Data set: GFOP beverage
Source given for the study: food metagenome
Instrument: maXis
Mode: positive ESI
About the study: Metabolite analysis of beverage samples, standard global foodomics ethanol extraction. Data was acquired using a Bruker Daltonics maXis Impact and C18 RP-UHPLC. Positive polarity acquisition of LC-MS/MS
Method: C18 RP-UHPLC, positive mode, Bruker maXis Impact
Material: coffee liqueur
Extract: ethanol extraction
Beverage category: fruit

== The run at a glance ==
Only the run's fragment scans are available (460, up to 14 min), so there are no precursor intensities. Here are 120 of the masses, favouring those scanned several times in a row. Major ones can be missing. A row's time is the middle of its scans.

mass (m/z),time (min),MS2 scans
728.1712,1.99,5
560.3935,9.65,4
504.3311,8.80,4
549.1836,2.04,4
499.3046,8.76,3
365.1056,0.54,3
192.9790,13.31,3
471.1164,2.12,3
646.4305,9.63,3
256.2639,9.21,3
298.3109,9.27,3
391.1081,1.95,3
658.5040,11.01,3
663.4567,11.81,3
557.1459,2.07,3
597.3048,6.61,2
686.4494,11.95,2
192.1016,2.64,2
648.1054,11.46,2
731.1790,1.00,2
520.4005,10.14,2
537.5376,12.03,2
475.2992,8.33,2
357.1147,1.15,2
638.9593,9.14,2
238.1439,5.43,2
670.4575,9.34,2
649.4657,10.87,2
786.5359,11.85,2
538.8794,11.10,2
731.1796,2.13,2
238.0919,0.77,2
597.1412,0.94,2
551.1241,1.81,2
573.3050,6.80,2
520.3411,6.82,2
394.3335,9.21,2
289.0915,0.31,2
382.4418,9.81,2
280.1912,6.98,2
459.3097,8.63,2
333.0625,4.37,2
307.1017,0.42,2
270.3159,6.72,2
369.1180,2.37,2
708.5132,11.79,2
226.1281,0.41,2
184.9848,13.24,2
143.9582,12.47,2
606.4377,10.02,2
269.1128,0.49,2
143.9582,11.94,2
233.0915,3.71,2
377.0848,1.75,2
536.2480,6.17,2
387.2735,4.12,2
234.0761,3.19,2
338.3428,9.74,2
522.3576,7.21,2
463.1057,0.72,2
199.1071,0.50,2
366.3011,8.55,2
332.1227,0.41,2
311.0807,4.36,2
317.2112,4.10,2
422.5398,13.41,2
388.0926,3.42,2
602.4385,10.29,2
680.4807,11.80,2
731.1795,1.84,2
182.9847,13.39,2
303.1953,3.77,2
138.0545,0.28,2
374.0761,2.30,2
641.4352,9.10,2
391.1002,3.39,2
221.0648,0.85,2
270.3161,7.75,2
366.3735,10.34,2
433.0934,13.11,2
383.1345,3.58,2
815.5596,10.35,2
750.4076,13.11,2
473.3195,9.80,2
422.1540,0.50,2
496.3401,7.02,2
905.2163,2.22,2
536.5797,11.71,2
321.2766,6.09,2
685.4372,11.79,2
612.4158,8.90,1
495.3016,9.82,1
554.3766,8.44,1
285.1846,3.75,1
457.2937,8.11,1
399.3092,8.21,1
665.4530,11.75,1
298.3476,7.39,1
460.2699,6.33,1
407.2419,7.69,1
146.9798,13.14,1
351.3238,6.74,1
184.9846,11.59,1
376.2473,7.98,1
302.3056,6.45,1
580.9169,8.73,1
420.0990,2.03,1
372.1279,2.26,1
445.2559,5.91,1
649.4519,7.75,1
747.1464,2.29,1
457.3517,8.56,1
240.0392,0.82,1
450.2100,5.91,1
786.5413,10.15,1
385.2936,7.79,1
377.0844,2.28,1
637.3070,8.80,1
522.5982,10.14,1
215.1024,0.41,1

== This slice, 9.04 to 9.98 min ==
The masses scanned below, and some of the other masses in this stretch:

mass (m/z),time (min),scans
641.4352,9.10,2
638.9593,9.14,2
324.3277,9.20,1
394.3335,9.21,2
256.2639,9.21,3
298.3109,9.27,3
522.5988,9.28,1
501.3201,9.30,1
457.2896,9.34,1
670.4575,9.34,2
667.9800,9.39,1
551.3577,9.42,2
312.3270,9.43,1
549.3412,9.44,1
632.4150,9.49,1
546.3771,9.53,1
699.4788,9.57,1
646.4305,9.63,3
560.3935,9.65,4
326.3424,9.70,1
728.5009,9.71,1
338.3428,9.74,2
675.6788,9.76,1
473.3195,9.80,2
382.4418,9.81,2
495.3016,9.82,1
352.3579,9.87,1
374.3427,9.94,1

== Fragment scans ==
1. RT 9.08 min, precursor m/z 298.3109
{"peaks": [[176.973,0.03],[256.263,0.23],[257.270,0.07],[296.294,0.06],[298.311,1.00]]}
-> Ion C19H40NO+, likely [M+H]+ of C19H39NO; structure open.
Ranked candidates for C19H39NO [M+H]+:
  Hexadecanoic acid propylamide, CCCCCCCCCCCCCCCC(=O)NCCC (0.23)
  Palmitoylisopropylamide, CCCCCCCCCCCCCCCC(=O)NC(C)C (0.09)
  2-heptyl-N-propan-2-ylnonanamide, CCCCCCCC(CCCCCCC)C(=O)NC(C)C (0.03)
  other (0.65)
Peak assignments:
  256.263 C16H34NO+
  298.311 C19H40NO+ precursor

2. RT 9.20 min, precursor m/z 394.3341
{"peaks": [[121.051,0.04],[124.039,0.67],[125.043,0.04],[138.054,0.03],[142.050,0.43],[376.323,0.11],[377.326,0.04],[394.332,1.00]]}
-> Best ion formula, uncertain: C24H44NO3+.
Peak assignments:
  124.039 C6H6NO2+
  138.054 C7H8NO2+
  142.050 C6H8NO3+
  376.323 C24H42NO2+
  394.332 C24H44NO3+ precursor

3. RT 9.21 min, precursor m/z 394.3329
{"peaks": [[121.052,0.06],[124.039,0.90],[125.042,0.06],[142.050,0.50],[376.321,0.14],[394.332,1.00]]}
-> Best ion formula, uncertain: C24H44NO3+.
Peak assignments:
  124.039 C6H6NO2+
  142.050 C6H8NO3+
  376.321 C24H42NO2+
  394.332 C24H44NO3+ precursor

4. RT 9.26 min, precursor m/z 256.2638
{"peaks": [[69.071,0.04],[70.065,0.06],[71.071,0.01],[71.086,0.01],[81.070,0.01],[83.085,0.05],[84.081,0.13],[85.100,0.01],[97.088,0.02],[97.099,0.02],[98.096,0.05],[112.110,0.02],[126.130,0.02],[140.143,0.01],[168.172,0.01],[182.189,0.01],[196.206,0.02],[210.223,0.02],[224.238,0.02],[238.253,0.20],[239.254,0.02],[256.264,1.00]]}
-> The ion is C16H34NO+. May be an in-source fragment.
Peak assignments:
  69.071 C5H9+
  70.065 C4H8N+
  71.086 C5H11+
  81.070 C6H9+
  83.085 C6H11+
  84.081 C5H10N+
  85.100 C6H13+
  98.096 C6H12N+
  140.143 C9H18N+
  182.189 C12H24N+
  196.206 C13H26N+
  210.223 C14H28N+
  224.238 C15H30N+
  238.253 C16H32N+
  256.264 C16H34NO+ precursor

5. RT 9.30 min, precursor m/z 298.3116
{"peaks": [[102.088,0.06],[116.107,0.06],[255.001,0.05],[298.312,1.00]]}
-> Ion C19H40NO+, likely [M+H]+ of C19H39NO; structure open.

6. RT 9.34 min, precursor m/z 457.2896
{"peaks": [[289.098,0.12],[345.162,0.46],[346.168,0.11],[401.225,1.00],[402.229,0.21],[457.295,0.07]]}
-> Best ion formula, uncertain: C28H42O3P+.
Ranked candidates for C28H41O3P [M+H]+:
  CC(C)(C)c1cc(C(C)(C)C)c2op(O)oc3c(C(C)(C)C)cc(C(C)(C)C)cc3c2c1 (0.27)
  other (0.73)
Peak assignments:
  289.098 C16H18O3P+
  345.162 C20H26O3P+
  401.225 C24H34O3P+

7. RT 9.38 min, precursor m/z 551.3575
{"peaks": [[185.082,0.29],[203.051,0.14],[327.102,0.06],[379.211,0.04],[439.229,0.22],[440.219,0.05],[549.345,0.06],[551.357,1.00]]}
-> Ion C29H52NaO8+, likely [M+Na]+ of C29H52O8; structure open. A better scan would help confirm this.
Peak assignments:
  185.082 C9H13O4+
  203.051 C6H12NaO6+
  327.102 C13H20NaO8+
  379.211 C19H32NaO6+
  439.229 C21H36NaO8+
  551.357 C29H52NaO8+ precursor

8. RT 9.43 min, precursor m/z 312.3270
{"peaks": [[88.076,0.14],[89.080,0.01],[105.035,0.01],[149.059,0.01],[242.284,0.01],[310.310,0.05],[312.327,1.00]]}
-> The ion is C20H42NO+.
Peak assignments:
  88.076 C4H10NO+
  242.284 C16H36N+
  312.327 C20H42NO+ precursor

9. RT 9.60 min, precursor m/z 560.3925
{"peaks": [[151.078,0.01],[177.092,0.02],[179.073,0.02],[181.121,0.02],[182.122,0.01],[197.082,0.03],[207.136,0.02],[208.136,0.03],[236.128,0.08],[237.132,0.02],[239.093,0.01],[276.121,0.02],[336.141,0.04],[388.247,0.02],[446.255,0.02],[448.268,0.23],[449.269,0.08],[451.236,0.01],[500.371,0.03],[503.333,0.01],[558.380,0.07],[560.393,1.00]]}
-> Ion C31H55NNaO6+, likely [M+Na]+ of C31H55NO6; structure open. A better scan would help confirm this.
Peak assignments:
  177.092 C11H13O2+
  197.082 C10H13O4+
  236.128 C13H18NO3+
  336.141 C15H23NNaO6+
  388.247 C21H35NNaO4+
  446.255 C23H37NNaO6+
  448.268 C23H39NNaO6+
  503.333 C28H48NaO6+
  560.393 C31H55NNaO6+ precursor

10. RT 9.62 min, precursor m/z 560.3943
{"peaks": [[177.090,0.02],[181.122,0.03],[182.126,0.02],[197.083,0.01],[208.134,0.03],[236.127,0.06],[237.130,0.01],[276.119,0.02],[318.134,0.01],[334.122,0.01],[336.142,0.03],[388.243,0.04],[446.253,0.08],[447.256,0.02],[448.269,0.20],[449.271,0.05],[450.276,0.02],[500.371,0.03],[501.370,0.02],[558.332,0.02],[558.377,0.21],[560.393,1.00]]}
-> Ion C31H55NNaO6+, likely [M+Na]+ of C31H55NO6; structure open. A better scan would help confirm this.
Peak assignments:
  181.122 C11H17O2+
  208.134 C12H18NO2+
  276.119 C13H19NNaO4+
  334.122 C15H21NNaO6+
  336.142 C15H23NNaO6+
  388.243 C21H35NNaO4+
  446.253 C23H37NNaO6+
  448.269 C23H39NNaO6+
  500.371 C29H51NNaO4+
  560.393 C31H55NNaO6+ precursor

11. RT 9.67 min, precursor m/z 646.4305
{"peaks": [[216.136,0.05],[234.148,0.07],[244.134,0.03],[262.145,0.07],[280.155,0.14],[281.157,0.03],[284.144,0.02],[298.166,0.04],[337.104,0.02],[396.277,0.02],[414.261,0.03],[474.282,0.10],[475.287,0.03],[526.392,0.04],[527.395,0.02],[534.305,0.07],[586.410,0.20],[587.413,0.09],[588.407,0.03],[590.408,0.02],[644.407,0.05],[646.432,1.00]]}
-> Best ion formula, uncertain: C35H61NNaO8+.
Peak assignments:
  244.134 C15H18NO2+
  262.145 C15H20NO3+
  280.155 C15H22NO4+
  298.166 C15H24NO5+
  396.277 C22H38NO5+
  414.261 C23H37NNaO4+
  474.282 C25H41NNaO6+
  526.392 C33H52NO4+
  534.305 C27H45NNaO8+
  590.408 C34H56NO7+
  646.432 C35H61NNaO8+ precursor

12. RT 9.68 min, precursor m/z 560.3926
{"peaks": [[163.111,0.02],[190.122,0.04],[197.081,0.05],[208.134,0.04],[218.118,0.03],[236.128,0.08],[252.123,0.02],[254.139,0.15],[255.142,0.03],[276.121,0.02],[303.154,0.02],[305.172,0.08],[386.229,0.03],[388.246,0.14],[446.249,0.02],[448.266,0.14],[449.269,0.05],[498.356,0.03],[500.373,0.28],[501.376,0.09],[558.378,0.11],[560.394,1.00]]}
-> Ion C31H55NNaO6+, likely [M+Na]+ of C31H55NO6; structure open.
Peak assignments:
  163.111 C11H15O+
  197.081 C10H13O4+
  208.134 C12H18NO2+
  218.118 C13H16NO2+
  236.128 C13H18NO3+
  254.139 C13H20NO4+
  303.154 C16H24NaO4+
  386.229 C21H33NNaO4+
  388.246 C21H35NNaO4+
  446.249 C23H37NNaO6+
  448.266 C23H39NNaO6+
  560.394 C31H55NNaO6+ precursor

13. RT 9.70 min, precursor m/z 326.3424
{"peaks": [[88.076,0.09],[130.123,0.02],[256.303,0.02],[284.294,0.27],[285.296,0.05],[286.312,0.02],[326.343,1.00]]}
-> Ion C21H44NO+, likely [M+H]+ of C21H43NO; structure open. Likely class: Fatty Acyls.
Ranked candidates for C21H43NO [M+H]+:
  N-propan-2-yloctadecanamide, CCCCCCCCCCCCCCCCCC(=O)NC(C)C (0.43)
  other (0.57)
Peak assignments:
  88.076 C4H10NO+
  130.123 C7H16NO+
  284.294 C18H38NO+
  286.312 C18H40NO+
  326.343 C21H44NO+ precursor

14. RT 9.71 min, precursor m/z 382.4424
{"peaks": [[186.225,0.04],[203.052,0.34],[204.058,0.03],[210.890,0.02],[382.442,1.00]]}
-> Best ion formula, uncertain: C26H56N+.

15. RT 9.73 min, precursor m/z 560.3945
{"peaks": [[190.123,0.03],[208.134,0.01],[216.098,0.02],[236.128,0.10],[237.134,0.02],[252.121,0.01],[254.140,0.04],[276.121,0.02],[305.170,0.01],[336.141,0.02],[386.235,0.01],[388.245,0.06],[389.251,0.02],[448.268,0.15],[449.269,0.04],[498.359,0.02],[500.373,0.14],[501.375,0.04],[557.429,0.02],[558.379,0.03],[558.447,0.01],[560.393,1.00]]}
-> Ion C31H55NNaO6+, likely [M+Na]+ of C31H55NO6; structure open.
Peak assignments:
  190.123 C12H16NO+
  208.134 C12H18NO2+
  216.098 C11H15NNaO2+
  236.128 C13H18NO3+
  254.140 C13H20NO4+
  305.170 C16H26NaO4+
  336.141 C15H23NNaO6+
  388.245 C21H35NNaO4+
  448.268 C23H39NNaO6+
  560.393 C31H55NNaO6+ precursor

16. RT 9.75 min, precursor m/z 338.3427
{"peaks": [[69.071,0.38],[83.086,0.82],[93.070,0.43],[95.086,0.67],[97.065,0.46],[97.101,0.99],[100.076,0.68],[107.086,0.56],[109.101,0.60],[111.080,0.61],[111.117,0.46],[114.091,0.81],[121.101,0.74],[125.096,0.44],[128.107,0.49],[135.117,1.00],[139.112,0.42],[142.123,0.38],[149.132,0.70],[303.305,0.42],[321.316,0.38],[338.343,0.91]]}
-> The ion is C22H44NO+.
Peak assignments:
  69.071 C5H9+
  83.086 C6H11+
  93.070 C7H9+
  95.086 C7H11+
  97.065 C6H9O+
  97.101 C7H13+
  100.076 C5H10NO+
  107.086 C8H11+
  109.101 C8H13+
  111.080 C7H11O+
  111.117 C8H15+
  114.091 C6H12NO+
  121.101 C9H13+
  125.096 C8H13O+
  128.107 C7H14NO+
  135.117 C10H15+
  139.112 C9H15O+
  142.123 C8H16NO+
  149.132 C11H17+
  303.305 C22H39+
  321.316 C22H41O+
  338.343 C22H44NO+ precursor

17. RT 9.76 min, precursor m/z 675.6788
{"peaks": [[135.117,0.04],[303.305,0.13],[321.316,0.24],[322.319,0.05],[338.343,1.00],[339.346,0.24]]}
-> The ion is C44H87N2O2+. Likely class: Fatty Acyls.
Peak assignments:
  135.117 C10H15+
  303.305 C22H39+
  321.316 C22H41O+
  338.343 C22H44NO+

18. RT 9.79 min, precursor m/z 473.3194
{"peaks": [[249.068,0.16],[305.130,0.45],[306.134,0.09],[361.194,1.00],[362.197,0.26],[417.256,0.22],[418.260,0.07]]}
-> Ion C29H46O3P+, likely [M+H]+ of C29H45O3P; structure open.
Ranked candidates for C29H45O3P [M+H]+:
  CC(C)(C)c1ccc(OP(C)(=O)Oc2ccc(C(C)(C)C)cc2C(C)(C)C)c(C(C)(C)C)c1 (0.25)
  bis(2,4-ditert-butylphenyl) methyl phosphite, COP(Oc1ccc(C(C)(C)C)cc1C(C)(C)C)Oc1ccc(C(C)(C)C)cc1C(C)(C)C (0.14)
  Cc1cc(C(C)(C)C)c(OP(O)Oc2ccc(C(C)(C)C)cc2C(C)(C)C)c(C(C)(C)C)c1 (0.11)
  other (0.50)
Peak assignments:
  305.130 C17H22O3P+
  361.194 C21H30O3P+
  417.256 C25H38O3P+

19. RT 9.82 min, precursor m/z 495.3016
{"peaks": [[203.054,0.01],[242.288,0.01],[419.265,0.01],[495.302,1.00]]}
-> Elutes with scan 18, and together they fit one molecule, C29H45O3P, as [M+H]+ there and [M+Na]+ here. The ion is then C29H45NaO3P+.

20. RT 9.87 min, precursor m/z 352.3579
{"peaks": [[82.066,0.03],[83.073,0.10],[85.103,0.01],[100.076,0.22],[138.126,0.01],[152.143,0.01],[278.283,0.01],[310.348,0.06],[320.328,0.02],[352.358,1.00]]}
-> Best ion formula, uncertain: C23H46NO+.
Peak assignments:
  82.066 C5H8N+
  85.103 C6H13+
  100.076 C5H10NO+
  138.126 C9H16N+
  152.143 C10H18N+
  278.283 C19H36N+
  310.348 C21H44N+
  320.328 C22H42N+
  352.358 C23H46NO+ precursor

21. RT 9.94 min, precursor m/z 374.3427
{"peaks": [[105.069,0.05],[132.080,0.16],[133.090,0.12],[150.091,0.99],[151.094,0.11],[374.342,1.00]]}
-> Best ion formula, uncertain: C25H44NO+.
Peak assignments:
  105.069 C8H9+
  132.080 C9H10N+
  150.091 C9H12NO+
  374.342 C25H44NO+ precursor

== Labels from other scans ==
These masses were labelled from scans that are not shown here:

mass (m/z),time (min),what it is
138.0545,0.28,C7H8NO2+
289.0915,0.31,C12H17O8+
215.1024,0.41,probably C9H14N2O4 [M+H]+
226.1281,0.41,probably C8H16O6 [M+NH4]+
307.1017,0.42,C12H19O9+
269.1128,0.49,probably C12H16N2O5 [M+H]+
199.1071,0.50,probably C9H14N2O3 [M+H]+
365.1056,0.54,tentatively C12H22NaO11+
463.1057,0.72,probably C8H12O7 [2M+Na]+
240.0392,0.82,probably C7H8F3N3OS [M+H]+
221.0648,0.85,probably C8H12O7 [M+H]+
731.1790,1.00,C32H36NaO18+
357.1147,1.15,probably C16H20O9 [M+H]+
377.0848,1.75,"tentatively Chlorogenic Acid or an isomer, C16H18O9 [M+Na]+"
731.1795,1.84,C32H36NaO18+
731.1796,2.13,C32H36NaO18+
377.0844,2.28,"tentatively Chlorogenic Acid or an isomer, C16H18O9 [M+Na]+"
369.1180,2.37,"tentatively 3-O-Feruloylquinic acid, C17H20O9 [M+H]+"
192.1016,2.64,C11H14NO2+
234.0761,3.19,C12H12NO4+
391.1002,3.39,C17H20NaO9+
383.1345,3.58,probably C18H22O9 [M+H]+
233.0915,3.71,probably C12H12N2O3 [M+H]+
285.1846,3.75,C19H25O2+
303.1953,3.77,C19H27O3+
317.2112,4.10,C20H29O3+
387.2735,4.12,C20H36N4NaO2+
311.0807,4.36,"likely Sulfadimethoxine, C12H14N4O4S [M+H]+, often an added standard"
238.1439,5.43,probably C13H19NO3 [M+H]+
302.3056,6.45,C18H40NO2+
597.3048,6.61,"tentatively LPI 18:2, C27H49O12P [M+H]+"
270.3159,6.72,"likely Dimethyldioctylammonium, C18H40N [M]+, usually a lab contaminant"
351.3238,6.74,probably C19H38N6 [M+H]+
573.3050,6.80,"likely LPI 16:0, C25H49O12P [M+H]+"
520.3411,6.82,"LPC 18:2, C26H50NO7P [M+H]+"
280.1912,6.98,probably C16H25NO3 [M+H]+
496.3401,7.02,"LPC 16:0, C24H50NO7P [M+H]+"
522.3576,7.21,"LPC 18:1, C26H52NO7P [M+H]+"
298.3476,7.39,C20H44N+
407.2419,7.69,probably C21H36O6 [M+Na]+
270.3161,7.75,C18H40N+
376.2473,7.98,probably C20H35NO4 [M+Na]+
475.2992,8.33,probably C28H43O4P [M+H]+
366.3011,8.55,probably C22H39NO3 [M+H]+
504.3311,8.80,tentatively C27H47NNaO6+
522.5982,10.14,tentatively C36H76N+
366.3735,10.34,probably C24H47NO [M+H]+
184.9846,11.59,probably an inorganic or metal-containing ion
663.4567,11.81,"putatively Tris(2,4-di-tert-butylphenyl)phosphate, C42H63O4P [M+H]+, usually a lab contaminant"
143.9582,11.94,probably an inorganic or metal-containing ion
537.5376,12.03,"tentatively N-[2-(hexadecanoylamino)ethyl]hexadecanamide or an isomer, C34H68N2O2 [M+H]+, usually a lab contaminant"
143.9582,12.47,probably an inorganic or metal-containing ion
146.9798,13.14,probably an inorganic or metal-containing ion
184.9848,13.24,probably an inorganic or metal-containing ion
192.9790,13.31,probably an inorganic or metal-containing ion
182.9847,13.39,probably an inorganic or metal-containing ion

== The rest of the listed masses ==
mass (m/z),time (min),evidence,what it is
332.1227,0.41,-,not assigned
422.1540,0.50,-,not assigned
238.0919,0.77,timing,probably [M+NH4]+ of the molecule that gives 221.0648 (C8H12O7)
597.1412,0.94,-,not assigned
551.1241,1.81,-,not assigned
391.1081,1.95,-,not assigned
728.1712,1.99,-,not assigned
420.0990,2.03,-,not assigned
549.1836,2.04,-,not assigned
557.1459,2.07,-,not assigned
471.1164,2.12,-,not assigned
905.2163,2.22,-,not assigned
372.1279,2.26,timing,probably [M+NH4]+ of the molecule that gives 377.0844 (tentatively Chlorogenic Acid or an isomer)
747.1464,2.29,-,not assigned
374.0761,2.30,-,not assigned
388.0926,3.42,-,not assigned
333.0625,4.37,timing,"probably [M+Na]+ of the molecule that gives 311.0807 (likely Sulfadimethoxine), often an added standard"
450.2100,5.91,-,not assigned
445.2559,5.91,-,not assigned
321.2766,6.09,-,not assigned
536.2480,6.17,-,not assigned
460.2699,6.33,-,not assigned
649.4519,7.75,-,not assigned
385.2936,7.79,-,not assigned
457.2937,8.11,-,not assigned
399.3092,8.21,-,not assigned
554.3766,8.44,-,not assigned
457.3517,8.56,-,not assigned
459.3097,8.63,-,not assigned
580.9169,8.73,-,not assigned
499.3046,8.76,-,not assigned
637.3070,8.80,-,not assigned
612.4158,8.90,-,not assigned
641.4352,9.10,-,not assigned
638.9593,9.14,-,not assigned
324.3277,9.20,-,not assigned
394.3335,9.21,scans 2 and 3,tentatively C24H44NO3+
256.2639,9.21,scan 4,C16H34NO+
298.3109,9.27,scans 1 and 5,probably C19H39NO [M+H]+
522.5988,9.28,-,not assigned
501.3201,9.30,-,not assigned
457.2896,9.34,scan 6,tentatively C28H42O3P+
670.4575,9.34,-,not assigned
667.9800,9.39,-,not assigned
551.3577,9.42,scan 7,probably C29H52O8 [M+Na]+
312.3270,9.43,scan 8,C20H42NO+
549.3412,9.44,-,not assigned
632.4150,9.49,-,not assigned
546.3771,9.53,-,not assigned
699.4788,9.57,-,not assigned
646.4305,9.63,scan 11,tentatively C35H61NNaO8+
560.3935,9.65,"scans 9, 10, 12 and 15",probably C31H55NO6 [M+Na]+
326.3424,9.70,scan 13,probably C21H43NO [M+H]+
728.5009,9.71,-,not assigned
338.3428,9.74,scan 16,C22H44NO+
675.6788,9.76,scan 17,C44H87N2O2+
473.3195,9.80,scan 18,probably C29H45O3P [M+H]+
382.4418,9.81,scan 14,tentatively C26H56N+
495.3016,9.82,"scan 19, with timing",probably [M+Na]+ of the molecule that gives 473.3195 (C29H45O3P)
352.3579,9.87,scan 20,tentatively C23H46NO+
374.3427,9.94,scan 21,tentatively C25H44NO+
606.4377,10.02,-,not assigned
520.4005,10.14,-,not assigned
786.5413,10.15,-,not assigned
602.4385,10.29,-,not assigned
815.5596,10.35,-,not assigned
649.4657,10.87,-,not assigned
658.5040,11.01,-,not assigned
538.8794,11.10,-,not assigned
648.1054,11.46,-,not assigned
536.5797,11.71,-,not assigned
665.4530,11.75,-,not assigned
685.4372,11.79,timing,"probably [M+Na]+ of the molecule that gives 663.4567 (putatively Tris(2,4-di-tert-butylphenyl)phosphate), usually a lab contaminant"
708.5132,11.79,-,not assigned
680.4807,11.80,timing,"probably [M+NH4]+ of the molecule that gives 663.4567 (putatively Tris(2,4-di-tert-butylphenyl)phosphate), usually a lab contaminant"
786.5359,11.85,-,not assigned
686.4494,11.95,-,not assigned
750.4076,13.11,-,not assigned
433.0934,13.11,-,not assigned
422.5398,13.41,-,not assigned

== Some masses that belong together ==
- At 0.85 min, 2 masses probably come from one molecule, C8H12O7: 221.0648 [M+H]+ and 238.0919 [M+NH4]+.
- At 2.28 min, 2 masses probably come from one molecule, tentatively Chlorogenic Acid or an isomer (C16H18O9): 377.0844 [M+Na]+ and 372.1279 [M+NH4]+.
- At 4.36 min, 2 masses probably come from one molecule, likely Sulfadimethoxine (C12H14N4O4S), often an added standard: 311.0807 [M+H]+ and 333.0625 [M+Na]+.
- At 9.80 min, 2 masses probably come from one molecule, C29H45O3P: 473.3195 [M+H]+ and 495.3016 [M+Na]+.
- At 11.81 min, 3 masses probably come from one molecule, putatively Tris(2,4-di-tert-butylphenyl)phosphate (C42H63O4P), usually a lab contaminant: 663.4567 [M+H]+, 685.4372 [M+Na]+ and 680.4807 [M+NH4]+.